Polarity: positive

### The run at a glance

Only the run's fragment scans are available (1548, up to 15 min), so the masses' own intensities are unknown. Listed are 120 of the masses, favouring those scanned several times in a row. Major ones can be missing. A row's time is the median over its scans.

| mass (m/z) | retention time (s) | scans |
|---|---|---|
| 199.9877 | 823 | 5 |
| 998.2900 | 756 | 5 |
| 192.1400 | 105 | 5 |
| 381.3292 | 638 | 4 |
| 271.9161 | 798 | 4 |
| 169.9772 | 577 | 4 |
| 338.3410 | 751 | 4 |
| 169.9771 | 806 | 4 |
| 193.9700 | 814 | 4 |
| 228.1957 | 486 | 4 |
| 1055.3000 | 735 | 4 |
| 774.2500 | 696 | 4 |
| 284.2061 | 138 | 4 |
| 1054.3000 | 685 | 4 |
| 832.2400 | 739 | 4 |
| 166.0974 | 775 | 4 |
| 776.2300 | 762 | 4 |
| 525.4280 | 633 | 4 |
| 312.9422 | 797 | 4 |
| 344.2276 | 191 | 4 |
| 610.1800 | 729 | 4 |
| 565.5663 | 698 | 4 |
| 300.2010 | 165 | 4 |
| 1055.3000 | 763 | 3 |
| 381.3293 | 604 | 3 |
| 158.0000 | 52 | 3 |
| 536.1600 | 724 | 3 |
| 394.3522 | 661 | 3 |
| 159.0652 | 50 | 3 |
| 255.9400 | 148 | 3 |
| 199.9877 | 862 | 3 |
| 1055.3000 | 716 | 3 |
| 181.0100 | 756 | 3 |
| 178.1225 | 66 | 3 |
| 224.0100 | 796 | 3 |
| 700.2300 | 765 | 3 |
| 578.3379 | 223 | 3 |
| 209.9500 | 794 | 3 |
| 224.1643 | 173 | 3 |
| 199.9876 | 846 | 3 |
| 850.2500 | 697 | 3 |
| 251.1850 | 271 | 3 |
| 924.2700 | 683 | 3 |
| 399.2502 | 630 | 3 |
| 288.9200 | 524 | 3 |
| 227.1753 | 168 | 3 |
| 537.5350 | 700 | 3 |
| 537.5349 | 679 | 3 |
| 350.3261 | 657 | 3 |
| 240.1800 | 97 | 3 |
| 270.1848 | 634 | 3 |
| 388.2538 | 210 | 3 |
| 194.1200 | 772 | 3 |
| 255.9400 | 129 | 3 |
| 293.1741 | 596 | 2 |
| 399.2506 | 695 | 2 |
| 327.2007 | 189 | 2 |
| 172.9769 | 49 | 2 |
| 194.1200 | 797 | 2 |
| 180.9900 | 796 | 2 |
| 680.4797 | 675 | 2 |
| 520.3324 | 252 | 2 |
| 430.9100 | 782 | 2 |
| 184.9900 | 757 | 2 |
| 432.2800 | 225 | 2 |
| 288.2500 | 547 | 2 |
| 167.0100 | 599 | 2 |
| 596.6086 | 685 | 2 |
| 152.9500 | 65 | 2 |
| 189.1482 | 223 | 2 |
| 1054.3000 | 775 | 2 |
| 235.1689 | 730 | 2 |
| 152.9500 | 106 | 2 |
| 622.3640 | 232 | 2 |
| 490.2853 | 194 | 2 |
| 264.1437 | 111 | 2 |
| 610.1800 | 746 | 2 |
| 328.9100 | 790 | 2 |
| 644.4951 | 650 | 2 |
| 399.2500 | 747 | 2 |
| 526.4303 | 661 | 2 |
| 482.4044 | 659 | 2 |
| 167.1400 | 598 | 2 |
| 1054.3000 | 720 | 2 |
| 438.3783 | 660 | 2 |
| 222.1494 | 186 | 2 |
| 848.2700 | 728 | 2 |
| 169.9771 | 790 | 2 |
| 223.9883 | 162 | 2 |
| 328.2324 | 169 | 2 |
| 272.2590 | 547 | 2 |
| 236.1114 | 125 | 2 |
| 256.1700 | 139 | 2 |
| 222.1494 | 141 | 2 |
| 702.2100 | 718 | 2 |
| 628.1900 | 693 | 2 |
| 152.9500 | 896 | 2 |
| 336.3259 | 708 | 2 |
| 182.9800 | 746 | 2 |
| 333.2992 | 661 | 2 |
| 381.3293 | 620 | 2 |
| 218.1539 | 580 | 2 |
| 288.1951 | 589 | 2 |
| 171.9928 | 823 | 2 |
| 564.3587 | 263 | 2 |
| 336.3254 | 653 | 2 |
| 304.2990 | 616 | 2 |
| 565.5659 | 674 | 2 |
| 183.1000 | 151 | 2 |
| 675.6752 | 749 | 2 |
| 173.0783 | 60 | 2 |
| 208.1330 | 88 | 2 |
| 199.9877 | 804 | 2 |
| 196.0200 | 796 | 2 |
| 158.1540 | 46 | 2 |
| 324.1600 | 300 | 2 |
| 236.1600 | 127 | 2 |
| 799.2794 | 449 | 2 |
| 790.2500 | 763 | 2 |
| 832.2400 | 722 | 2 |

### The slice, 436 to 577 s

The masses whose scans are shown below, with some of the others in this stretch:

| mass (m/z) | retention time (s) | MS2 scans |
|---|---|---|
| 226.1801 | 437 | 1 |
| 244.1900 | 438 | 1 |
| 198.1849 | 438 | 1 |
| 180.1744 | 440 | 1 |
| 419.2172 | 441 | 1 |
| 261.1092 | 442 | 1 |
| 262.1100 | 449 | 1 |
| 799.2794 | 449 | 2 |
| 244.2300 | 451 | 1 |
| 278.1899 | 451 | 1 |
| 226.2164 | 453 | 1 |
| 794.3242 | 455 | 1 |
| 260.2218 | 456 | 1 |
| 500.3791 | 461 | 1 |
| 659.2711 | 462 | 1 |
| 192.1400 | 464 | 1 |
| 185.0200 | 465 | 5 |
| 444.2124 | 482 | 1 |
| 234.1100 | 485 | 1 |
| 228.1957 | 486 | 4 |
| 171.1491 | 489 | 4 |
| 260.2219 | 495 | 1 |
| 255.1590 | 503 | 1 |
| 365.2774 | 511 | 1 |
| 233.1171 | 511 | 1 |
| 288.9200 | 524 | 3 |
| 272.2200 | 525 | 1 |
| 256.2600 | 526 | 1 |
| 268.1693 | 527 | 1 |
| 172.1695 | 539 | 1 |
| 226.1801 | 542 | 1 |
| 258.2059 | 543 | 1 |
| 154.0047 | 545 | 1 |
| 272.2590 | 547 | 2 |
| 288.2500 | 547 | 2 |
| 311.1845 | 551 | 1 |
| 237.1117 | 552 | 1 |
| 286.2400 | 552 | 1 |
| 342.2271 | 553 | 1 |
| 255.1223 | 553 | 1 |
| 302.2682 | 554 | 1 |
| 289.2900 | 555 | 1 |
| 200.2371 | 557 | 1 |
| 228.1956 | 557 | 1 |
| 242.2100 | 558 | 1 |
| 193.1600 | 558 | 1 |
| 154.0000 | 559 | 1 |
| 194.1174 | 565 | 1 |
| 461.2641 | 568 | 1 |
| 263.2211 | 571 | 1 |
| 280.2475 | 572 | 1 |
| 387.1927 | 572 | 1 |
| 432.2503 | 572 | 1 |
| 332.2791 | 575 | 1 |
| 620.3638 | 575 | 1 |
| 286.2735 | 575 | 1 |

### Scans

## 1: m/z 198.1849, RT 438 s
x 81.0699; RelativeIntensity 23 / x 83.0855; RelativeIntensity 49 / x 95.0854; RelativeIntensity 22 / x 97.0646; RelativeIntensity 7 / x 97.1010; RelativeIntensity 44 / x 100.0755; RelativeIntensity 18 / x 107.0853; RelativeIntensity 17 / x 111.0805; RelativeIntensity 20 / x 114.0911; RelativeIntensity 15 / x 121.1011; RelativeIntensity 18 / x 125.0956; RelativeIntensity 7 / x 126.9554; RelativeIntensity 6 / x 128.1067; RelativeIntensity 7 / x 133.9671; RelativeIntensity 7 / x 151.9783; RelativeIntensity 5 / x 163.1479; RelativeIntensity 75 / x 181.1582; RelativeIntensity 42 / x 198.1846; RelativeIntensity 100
Level 3: related to the [M+H-H2O]+ ion of 3-hydroxylauric acid, CCCCCCCCCC(O)CC(=O)O, with +HN -O (-0.9840 Da). 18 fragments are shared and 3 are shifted. That gives C12H24NO+. Suggests O replaced by NH (such as acid to amide). Treat the relationship as a lead only.
Peak assignments:
- 81.0699 = C6H9+ loss of C6H15NO
- 83.0855 = C6H11+ loss of C6H13NO
- 95.0854 = C7H11+ loss of C5H13NO
- 97.0646 = C6H9O+ loss of C6H15N
- 97.1010 = C7H13+ loss of C5H11NO
- 100.0755 = C5H10NO+ loss of C7H14
- 107.0853 = C8H11+
- 111.0805 = C7H11O+ loss of C5H13N
- 114.0911 = C6H12NO+ loss of C6H12
- 121.1011 = C9H13+
- 125.0956 = C8H13O+ loss of C4H11N
- 128.1067 = C7H14NO+ loss of C5H10
- 163.1479 = C12H19+ loss of H2O + NH3
- 181.1582 = C12H21O+ loss of NH3
- 198.1846 = C12H24NO+ precursor

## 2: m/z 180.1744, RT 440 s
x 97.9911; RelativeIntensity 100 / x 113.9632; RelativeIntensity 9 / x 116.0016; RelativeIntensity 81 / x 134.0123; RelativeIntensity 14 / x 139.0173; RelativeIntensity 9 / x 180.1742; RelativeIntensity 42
Ion formula probably C12H22N+. May be an in-source fragment. Some main peaks are unassigned, so the spectrum may be mixed.

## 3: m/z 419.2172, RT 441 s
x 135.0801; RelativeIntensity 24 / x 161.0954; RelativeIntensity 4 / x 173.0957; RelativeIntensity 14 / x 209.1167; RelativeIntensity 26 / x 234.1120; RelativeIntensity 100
C22H31N2O6+; most likely C22H27NO6 as [M+NH4]+. No structure assigned. Estimated probability 0.99.
Candidates for C22H27NO6 [M+NH4]+, with the chance of each:
- 0.19 CC(C)(c1ccc(OCC(O)CO)cc1)c1ccc(OCC2CNC(=O)O2)cc1 (in silico)
- 0.81 not listed
Peak assignments:
- 135.0801 = C9H11O+
- 161.0954 = C11H13O+
- 173.0957 = C12H13O+
- 209.1167 = C12H17O3+
- 234.1120 = C13H16NO3+ loss of C9H15NO3

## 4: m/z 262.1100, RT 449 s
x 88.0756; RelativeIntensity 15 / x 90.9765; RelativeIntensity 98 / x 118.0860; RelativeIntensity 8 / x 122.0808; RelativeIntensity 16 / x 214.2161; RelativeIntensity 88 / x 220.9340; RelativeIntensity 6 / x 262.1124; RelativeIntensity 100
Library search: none. No formula scored well. Small ions: 122.0808 C4H12NO3+, 118.0860 C5H12NO2+, 88.0756 C4H10NO+.

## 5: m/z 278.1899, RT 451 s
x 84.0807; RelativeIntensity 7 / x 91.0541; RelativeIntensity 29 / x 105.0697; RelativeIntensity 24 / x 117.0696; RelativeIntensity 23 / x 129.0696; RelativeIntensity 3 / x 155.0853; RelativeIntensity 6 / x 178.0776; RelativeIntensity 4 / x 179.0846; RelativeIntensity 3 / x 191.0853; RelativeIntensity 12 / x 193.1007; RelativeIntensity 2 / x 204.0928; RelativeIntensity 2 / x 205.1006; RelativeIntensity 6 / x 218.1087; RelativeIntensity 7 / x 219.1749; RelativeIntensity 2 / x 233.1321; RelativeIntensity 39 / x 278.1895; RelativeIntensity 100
[M+H]+ of Amitriptyline (C20H23N); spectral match. CN(C)CCC=C1c2ccccc2CCc2ccccc21.
Peak assignments:
- 84.0807 = C5H10N+ loss of C15H14
- 91.0541 = C7H7+ benzyl/tropylium
- 105.0697 = C8H9+ loss of C12H15N
- 117.0696 = C9H9+ loss of C11H15N
- 129.0696 = C10H9+ loss of C10H15N
- 155.0853 = C12H11+ loss of C8H13N
- 179.0846 = C14H11+ loss of C6H13N
- 191.0853 = C15H11+ loss of C5H13N
- 193.1007 = C15H13+ loss of C5H11N
- 205.1006 = C16H13+ (piece *C=C1c2ccccc2CCc2ccccc21)
- 218.1087 = C17H14+•
- 233.1321 = C18H17+ loss of C2H7N
- 278.1895 = C20H24N+ precursor

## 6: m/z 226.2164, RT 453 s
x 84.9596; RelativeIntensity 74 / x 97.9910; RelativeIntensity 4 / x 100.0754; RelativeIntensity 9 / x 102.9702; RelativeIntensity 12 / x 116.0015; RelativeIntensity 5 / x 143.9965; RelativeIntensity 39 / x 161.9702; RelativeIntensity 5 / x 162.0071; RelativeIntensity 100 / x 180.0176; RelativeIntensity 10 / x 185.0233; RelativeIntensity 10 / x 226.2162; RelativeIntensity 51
Ion formula probably C14H28NO+. Another ion of the same compound would help confirm this. Some main peaks are unassigned, so the spectrum may be mixed.

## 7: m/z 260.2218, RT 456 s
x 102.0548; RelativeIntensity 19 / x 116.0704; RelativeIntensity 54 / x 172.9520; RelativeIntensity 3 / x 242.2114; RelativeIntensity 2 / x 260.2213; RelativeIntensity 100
C14H30NO3+; most likely C14H29NO3 as [M+H]+. No structure assigned. Estimated probability 0.90.
Peak assignments:
- 102.0548 = C4H8NO2+ loss of C10H22O
- 116.0704 = C5H10NO2+ loss of C9H20O
- 242.2114 = C14H28NO2+ loss of H2O
- 260.2213 = C14H30NO3+ precursor

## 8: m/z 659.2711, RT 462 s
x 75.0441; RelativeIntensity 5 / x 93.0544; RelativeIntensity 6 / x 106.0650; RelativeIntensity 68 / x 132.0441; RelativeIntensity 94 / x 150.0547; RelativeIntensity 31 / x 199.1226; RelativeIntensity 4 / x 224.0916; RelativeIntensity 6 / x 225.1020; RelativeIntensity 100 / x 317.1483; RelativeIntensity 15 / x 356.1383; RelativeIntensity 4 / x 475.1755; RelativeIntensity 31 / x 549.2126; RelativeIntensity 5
C35H39N4O9+; most likely C35H38N4O9 as [M+H]+. No structure assigned. Estimated probability 0.92. Class: Benzene and substituted derivatives.
Candidates for C35H38N4O9 [M+H]+, with the chance of each:
- 0.20 O=C(Nc1ccc(Cc2ccc(NC(=O)OCC(O)CO)cc2)cc1)Nc1ccc(Cc2ccc(NC(=O)OCC(O)CO)cc2)cc1 (in silico)
- 0.80 not listed
Peak assignments:
- 75.0441 = C3H7O2+
- 93.0544 = C3H9O3+
- 106.0650 = C7H8N+
- 132.0441 = C8H6NO+
- 150.0547 = C8H8NO2+
- 199.1226 = C13H15N2+
- 224.0916 = C11H14NO4+
- 225.1020 = C14H13N2O+
- 317.1483 = C17H21N2O4+
- 356.1383 = C22H18N3O2+
- 475.1755 = C28H27O7+ loss of C7H12N4O2

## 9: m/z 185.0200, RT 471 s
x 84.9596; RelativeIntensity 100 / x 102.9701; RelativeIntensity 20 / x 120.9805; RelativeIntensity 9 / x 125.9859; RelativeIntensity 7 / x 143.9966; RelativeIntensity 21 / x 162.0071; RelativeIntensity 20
Reads as inorganic or metal-containing ion. Estimated probability 0.80.

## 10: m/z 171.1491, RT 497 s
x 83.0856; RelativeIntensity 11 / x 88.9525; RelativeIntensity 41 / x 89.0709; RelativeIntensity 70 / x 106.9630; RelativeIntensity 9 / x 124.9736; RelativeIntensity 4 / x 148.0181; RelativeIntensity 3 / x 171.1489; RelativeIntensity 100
C9H19N2O+; most likely C9H18N2O as [M+H]+. No structure assigned. Estimated probability 0.82.
Peak assignments:
- 83.0856 = C6H11+ loss of C3H8N2O
- 89.0709 = C3H9N2O+ loss of C6H10
- 171.1489 = C9H19N2O+ precursor

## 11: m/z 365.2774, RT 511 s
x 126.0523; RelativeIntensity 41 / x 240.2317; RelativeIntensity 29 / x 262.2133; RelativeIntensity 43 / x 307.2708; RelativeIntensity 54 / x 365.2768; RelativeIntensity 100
[M+Na]+ of C19H38N2O3: Lauramidopropyl betaine, CCCCCCCCCCCC(=O)NCCC[N+](C)(C)CC(=O)[O-], or an isomer much like it. Estimated probability 0.94.
Peak assignments:
- 126.0523 = C4H9NNaO2+
- 240.2317 = C15H30NO+ loss of C4H8NNaO2
- 262.2133 = C15H29NNaO+ loss of C4H9NO2
- 307.2708 = C17H36N2NaO+ loss of C2H2O2
- 365.2768 = C19H38N2NaO3+ precursor

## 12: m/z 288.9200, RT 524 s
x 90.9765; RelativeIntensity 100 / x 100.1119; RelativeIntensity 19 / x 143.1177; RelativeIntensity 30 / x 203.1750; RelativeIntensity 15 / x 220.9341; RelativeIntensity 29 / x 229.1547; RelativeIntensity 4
Reads as inorganic or metal-containing ion. This scan alone may not settle the call. Estimated probability 0.71.

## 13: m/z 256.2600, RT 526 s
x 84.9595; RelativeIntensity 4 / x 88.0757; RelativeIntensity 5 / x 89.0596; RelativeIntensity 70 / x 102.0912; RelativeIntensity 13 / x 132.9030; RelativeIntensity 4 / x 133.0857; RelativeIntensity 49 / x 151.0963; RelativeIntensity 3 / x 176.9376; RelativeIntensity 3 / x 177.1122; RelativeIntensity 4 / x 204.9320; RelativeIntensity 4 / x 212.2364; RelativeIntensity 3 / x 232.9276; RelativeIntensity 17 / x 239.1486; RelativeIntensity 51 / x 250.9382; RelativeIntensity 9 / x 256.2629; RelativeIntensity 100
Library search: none. No formula scored well.

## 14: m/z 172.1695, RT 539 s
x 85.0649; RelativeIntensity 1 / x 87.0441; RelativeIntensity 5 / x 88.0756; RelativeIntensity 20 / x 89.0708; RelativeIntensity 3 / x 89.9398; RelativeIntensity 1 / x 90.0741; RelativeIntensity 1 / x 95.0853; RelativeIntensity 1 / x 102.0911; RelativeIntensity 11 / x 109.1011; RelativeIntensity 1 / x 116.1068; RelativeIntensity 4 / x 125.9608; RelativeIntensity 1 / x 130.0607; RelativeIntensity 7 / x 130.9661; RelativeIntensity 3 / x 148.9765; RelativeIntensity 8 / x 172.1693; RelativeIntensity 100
C10H22NO+; most likely C10H21NO as [M+H]+. No structure assigned. Estimated probability 0.96.
Candidates for C10H21NO [M+H]+, with the chance of each:
- 0.12 Decanamide, CCCCCCCCCC(N)=O
- 0.07 N,N-Dimethyloctanamide, CCCCCCCC(=O)N(C)C
- 0.81 not listed
Peak assignments:
- 85.0649 = C5H9O+ loss of C5H13N
- 88.0756 = C4H10NO+ loss of C6H12
- 95.0853 = C7H11+
- 102.0911 = C5H12NO+ loss of C5H10
- 109.1011 = C8H13+
- 116.1068 = C6H14NO+ loss of C4H8
- 172.1693 = C10H22NO+ precursor

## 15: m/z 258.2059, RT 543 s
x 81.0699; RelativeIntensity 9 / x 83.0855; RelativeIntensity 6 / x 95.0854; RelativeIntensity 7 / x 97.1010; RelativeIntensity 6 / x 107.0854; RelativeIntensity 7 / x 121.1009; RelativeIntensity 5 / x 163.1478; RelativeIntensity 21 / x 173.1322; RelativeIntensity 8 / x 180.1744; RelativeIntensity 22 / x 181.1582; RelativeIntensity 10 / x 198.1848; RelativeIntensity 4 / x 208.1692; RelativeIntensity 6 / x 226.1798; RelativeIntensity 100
Composition C14H28NO3+; not identified further. Estimated probability 1.00. Class: Fatty Acyls.
Peak assignments:
- 81.0699 = C6H9+ loss of C8H19NO3
- 83.0855 = C6H11+ loss of C8H17NO3
- 95.0854 = C7H11+ loss of C7H17NO3
- 97.1010 = C7H13+ loss of C7H15NO3
- 107.0854 = C8H11+
- 121.1009 = C9H13+
- 163.1478 = C12H19+
- 173.1322 = C13H17+
- 180.1744 = C12H22N+ loss of C2H6O3
- 181.1582 = C12H21O+ loss of C2H7NO2
- 198.1848 = C12H24NO+ loss of C2H4O2
- 208.1692 = C13H22NO+
- 226.1798 = C13H24NO2+ loss of CH4O

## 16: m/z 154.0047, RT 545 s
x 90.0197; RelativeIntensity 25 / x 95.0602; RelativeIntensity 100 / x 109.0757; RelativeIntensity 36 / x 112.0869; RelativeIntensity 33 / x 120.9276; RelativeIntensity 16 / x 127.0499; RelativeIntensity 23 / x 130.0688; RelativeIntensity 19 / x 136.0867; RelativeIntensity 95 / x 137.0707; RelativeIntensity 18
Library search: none. No formula scored well.

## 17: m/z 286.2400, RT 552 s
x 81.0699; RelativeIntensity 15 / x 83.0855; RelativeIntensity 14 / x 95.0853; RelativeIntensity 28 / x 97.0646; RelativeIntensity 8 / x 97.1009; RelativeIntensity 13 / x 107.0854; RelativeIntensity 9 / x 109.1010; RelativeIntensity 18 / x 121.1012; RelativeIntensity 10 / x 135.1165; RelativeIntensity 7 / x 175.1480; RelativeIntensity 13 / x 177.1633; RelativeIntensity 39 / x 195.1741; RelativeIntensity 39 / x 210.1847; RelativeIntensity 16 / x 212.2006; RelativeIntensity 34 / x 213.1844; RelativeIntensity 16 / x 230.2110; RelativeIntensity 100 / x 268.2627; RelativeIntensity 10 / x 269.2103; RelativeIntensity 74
Ion formula probably C16H32NO3+. Estimated probability 0.78.
Peak assignments:
- 81.0699 = C6H9+
- 83.0855 = C6H11+
- 95.0853 = C7H11+ loss of C9H21NO3
- 97.0646 = C6H9O+ loss of C10H23NO2
- 97.1009 = C7H13+ loss of C9H19NO3
- 107.0854 = C8H11+
- 109.1010 = C8H13+ loss of C8H19NO3
- 121.1012 = C9H13+
- 135.1165 = C10H15+
- 175.1480 = C13H19+
- 177.1633 = C13H21+
- 195.1741 = C13H23O+ loss of C3H9NO2
- 210.1847 = C13H24NO+ loss of C3H8O2
- 212.2006 = C13H26NO+ loss of C3H6O2
- 213.1844 = C13H25O2+ loss of C3H7NO
- 230.2110 = C13H28NO2+ loss of C3H4O
- 269.2103 = C16H29O3+ loss of NH3

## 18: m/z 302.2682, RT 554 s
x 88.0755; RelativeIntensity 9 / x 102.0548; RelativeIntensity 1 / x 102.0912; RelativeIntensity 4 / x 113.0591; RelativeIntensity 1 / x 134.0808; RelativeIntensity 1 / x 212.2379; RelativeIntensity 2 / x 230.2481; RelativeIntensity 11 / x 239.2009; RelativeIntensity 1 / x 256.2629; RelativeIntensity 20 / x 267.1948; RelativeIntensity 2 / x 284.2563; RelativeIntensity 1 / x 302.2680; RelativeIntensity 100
C17H36NO3+; most likely C17H35NO3 as [M+H]+. No structure assigned. Estimated probability 0.76.
Candidates for C17H35NO3 [M+H]+, with the chance of each:
- 0.28 2-[dodecyl(2-hydroxyethyl)amino]propanoic acid, CCCCCCCCCCCCN(CCO)C(C)C(=O)O
- 0.72 not listed
Peak assignments:
- 88.0755 = C4H10NO+
- 102.0548 = C4H8NO2+
- 102.0912 = C5H12NO+
- 113.0591 = C6H9O2+
- 134.0808 = C5H12NO3+ loss of C12H24
- 212.2379 = C14H30N+ loss of C3H6O3
- 230.2481 = C14H32NO+ loss of C3H4O2
- 239.2009 = C15H27O2+
- 256.2629 = C16H34NO+ loss of CH2O2
- 302.2680 = C17H36NO3+ precursor

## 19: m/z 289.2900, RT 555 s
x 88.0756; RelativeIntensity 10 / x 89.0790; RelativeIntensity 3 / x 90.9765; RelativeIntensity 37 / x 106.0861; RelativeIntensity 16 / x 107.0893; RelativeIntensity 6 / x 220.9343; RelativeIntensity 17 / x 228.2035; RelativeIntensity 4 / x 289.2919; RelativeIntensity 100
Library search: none. No formula scored well. Small ions: 88.0756 C4H10NO+.

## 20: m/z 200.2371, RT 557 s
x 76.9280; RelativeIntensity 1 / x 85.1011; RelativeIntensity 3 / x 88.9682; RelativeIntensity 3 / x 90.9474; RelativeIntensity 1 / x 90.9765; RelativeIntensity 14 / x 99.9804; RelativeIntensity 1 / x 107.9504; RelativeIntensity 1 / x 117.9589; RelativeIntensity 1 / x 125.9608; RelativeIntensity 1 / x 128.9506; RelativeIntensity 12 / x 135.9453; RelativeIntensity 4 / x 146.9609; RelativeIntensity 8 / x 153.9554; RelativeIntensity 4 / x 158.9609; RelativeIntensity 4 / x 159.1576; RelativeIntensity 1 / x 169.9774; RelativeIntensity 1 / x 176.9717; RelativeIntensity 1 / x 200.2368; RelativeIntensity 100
Ion formula probably C13H30N+. The call may need more than this one scan.

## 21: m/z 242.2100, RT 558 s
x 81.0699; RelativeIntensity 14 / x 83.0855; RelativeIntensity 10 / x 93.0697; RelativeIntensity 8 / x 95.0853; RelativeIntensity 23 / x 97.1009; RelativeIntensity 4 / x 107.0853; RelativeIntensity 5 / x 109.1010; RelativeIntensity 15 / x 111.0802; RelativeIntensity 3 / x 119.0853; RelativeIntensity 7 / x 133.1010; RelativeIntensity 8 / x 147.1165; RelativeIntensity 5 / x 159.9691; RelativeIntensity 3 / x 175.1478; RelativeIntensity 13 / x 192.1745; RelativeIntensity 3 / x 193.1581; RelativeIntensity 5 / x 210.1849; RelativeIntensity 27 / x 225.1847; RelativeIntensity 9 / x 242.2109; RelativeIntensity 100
Composition C14H28NO2+; not identified further. Estimated probability 1.00.
Peak assignments:
- 81.0699 = C6H9+ loss of C8H19NO2
- 83.0855 = C6H11+ loss of C8H17NO2
- 93.0697 = C7H9+
- 95.0853 = C7H11+ loss of C7H17NO2
- 97.1009 = C7H13+ loss of C7H15NO2
- 107.0853 = C8H11+
- 109.1010 = C8H13+ loss of C6H15NO2
- 111.0802 = C7H11O+ loss of C7H17NO
- 119.0853 = C9H11+
- 133.1010 = C10H13+
- 147.1165 = C11H15+
- 175.1478 = C13H19+
- 192.1745 = C13H22N+
- 193.1581 = C13H21O+
- 210.1849 = C13H24NO+ loss of CH4O
- 225.1847 = C14H25O2+ loss of NH3
- 242.2109 = C14H28NO2+ precursor

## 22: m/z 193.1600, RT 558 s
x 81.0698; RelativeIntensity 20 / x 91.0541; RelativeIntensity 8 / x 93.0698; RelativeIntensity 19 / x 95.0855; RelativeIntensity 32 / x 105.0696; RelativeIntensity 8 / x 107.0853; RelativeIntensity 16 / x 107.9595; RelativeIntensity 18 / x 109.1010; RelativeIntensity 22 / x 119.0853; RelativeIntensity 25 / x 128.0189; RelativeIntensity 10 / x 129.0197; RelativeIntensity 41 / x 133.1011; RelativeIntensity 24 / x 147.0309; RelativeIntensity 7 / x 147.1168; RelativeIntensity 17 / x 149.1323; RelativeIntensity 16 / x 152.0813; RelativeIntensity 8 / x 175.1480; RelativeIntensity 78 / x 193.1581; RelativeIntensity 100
Composition C13H21O+; not identified further. Estimated probability 0.92.
Peak assignments:
- 81.0698 = C6H9+ loss of C7H12O
- 91.0541 = C7H7+ loss of C6H14O
- 93.0698 = C7H9+ loss of C6H12O
- 95.0855 = C7H11+ loss of C6H10O
- 105.0696 = C8H9+ loss of C5H12O
- 107.0853 = C8H11+ loss of C5H10O
- 109.1010 = C8H13+ loss of C5H8O
- 119.0853 = C9H11+ loss of C4H10O
- 133.1011 = C10H13+ loss of C3H8O
- 147.1168 = C11H15+ loss of C2H6O
- 149.1323 = C11H17+ loss of C2H4O
- 175.1480 = C13H19+ loss of H2O
- 193.1581 = C13H21O+ precursor

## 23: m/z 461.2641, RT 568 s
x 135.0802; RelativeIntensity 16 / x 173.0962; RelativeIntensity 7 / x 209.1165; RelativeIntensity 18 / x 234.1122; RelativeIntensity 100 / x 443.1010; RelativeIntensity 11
C25H37N2O6+; most likely C25H33NO6 as [M+NH4]+. No structure assigned. Estimated probability 0.91.
Candidates for C25H33NO6 [M+NH4]+, with the chance of each:
- 0.20 CC(C)OCC(O)COc1ccc(C(C)(C)c2ccc(OCC3CNC(=O)O3)cc2)cc1 (in silico)
- 0.80 not listed
Peak assignments:
- 135.0802 = C9H11O+
- 173.0962 = C12H13O+
- 209.1165 = C12H17O3+
- 234.1122 = C13H16NO3+

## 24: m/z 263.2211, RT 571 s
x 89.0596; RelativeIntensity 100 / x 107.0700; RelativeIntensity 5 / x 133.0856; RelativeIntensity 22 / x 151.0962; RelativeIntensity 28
[M+H]+ of C14H30O4, probably 2-[2-(2-octoxyethoxy)ethoxy]ethanol, CCCCCCCCOCCOCCOCCO. Estimated probability 0.77. Class: Organooxygen compounds.
Candidates for C14H30O4 [M+H]+, with the chance of each:
- 0.77 2-[2-(2-octoxyethoxy)ethoxy]ethanol, CCCCCCCCOCCOCCOCCO
- 0.03 2-[2-[2-(2-ethylhexoxy)ethoxy]ethoxy]ethanol, CCCCC(CC)COCCOCCOCCO
- 0.20 not listed
Peak assignments:
- 107.0700 = C4H11O3+ (piece *OCCOCCO)
- 151.0962 = C6H15O4+ (piece *OCCOCCOCCO)

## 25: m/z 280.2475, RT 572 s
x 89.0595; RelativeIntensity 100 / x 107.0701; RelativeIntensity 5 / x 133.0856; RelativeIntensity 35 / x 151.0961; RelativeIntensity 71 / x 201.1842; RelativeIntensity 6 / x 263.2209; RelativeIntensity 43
Elutes with scan 24, and together they fit one molecule, C14H30O4, as [M+H]+ there and [M+NH4]+ here. That would make the ion C14H34NO4+.
Candidates for C14H30O4 [M+NH4]+, with the chance of each:
- 0.43 2-[2-(2-octoxyethoxy)ethoxy]ethanol, CCCCCCCCOCCOCCOCCO
- 0.57 not listed
Peak assignments:
- 107.0701 = C4H11O3+ loss of C10H23NO
- 151.0961 = C6H15O4+ loss of C8H19N
- 201.1842 = C12H25O2+
- 263.2209 = C14H31O4+ loss of NH3

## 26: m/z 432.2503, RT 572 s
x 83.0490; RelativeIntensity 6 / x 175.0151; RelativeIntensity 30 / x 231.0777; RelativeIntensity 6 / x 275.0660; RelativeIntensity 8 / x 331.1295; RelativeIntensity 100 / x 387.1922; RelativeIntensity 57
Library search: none. No formula scored well. Losses from the precursor: C2H7N to 387.1922. Small ions: 83.0490 C5H7O+.

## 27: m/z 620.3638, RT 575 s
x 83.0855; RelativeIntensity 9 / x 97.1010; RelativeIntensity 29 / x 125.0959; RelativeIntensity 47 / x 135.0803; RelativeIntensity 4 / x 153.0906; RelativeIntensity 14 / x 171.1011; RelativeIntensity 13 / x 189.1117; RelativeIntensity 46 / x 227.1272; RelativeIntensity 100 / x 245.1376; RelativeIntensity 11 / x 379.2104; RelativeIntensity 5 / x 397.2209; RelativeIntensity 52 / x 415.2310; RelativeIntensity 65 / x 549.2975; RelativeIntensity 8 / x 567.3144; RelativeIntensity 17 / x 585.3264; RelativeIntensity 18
Ion formula probably C30H54NO12+.
Peak assignments:
- 83.0855 = C6H11+
- 97.1010 = C7H13+
- 125.0959 = C8H13O+
- 135.0803 = C9H11O+
- 153.0906 = C9H13O2+
- 171.1011 = C9H15O3+
- 189.1117 = C9H17O4+
- 227.1272 = C12H19O4+
- 245.1376 = C12H21O5+
- 397.2209 = C21H33O7+
- 415.2310 = C21H35O8+
- 567.3144 = C30H47O10+ loss of 2 H2O + NH3
- 585.3264 = C30H49O11+ loss of H2O + NH3

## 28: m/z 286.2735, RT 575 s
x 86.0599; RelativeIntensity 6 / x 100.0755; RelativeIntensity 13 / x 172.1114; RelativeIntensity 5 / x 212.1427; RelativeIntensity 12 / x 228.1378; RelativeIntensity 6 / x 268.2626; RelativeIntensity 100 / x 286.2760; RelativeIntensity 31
C17H36NO2+; most likely C17H35NO2 as [M+H]+. No structure assigned. Estimated probability 0.87.
Peak assignments:
- 86.0599 = C4H8NO+
- 100.0755 = C5H10NO+ loss of C12H26O
- 268.2626 = C17H34NO+ loss of H2O
- 286.2760 = C17H36NO2+ precursor

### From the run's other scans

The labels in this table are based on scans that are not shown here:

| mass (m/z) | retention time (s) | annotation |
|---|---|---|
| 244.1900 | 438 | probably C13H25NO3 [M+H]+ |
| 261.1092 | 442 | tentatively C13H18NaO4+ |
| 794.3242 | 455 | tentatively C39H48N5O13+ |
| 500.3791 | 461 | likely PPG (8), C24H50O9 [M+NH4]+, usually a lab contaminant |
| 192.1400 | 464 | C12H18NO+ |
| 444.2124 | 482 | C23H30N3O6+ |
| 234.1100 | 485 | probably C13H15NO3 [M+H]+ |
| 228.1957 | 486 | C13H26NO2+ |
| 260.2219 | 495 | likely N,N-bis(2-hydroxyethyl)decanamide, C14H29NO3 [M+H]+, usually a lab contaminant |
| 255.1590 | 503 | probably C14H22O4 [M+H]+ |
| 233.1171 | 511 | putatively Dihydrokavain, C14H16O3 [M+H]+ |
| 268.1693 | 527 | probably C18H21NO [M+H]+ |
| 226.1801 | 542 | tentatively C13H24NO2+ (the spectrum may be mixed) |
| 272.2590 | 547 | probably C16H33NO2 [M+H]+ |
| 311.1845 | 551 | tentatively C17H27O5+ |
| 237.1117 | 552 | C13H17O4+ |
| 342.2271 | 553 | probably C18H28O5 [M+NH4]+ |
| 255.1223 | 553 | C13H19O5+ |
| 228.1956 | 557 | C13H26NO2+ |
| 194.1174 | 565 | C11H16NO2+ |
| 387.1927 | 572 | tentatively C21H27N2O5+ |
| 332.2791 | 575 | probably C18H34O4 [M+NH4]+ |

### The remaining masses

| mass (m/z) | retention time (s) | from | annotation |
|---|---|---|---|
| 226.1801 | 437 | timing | probably [M+H-H2O]+ of the molecule that gives 244.1900 (C13H25NO3) |
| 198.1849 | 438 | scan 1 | C12H24NO+ |
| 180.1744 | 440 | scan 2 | tentatively C12H22N+ (the spectrum may be mixed) |
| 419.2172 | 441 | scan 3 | probably C22H27NO6 [M+NH4]+ |
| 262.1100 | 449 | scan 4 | not assigned |
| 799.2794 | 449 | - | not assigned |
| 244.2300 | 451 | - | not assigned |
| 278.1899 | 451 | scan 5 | putatively Amitriptyline, C20H23N [M+H]+ |
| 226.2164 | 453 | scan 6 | tentatively C14H28NO+ (the spectrum may be mixed) |
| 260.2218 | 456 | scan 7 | probably C14H29NO3 [M+H]+ |
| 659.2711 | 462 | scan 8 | probably C35H38N4O9 [M+H]+ |
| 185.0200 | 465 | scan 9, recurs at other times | probably an inorganic or metal-containing ion (perhaps background, or a peak's tail) |
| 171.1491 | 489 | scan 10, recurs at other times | probably C9H18N2O [M+H]+ (perhaps background, or a peak's tail) |
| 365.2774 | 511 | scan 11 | Lauramidopropyl betaine or an isomer, C19H38N2O3 [M+Na]+, usually a lab contaminant |
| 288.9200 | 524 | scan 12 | probably an inorganic or metal-containing ion |
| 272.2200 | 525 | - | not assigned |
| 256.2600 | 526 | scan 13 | not assigned |
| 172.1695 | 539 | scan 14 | probably C10H21NO [M+H]+ |
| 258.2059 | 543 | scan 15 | C14H28NO3+ |
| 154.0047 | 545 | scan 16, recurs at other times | not assigned (perhaps background, or a peak's tail) |
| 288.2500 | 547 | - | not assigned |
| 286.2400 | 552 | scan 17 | tentatively C16H32NO3+ |
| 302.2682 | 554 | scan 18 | probably C17H35NO3 [M+H]+ |
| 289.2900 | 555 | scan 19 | not assigned |
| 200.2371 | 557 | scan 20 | tentatively C13H30N+ |
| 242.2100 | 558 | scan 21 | C14H28NO2+ |
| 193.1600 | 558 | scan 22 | C13H21O+ |
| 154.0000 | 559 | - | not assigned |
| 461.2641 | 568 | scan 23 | probably C25H33NO6 [M+NH4]+ |
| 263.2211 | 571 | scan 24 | likely 2-[2-(2-octoxyethoxy)ethoxy]ethanol, C14H30O4 [M+H]+, usually a lab contaminant |
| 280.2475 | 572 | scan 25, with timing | probably [M+NH4]+ of the molecule that gives 263.2211 (likely 2-[2-(2-octoxyethoxy)ethoxy]ethanol), usually a lab contaminant |
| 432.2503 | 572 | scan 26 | not assigned |
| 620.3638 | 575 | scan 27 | tentatively C30H54NO12+ |
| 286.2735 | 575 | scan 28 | probably C17H35NO2 [M+H]+ |

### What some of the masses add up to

- At 438 s, 2 masses probably come from one molecule, C13H25NO3: 244.1900 [M+H]+ and 226.1801 [M+H-H2O]+.
- At 571 s, 2 masses probably come from one molecule, likely 2-[2-(2-octoxyethoxy)ethoxy]ethanol (C14H30O4), usually a lab contaminant: 263.2211 [M+H]+ and 280.2475 [M+NH4]+.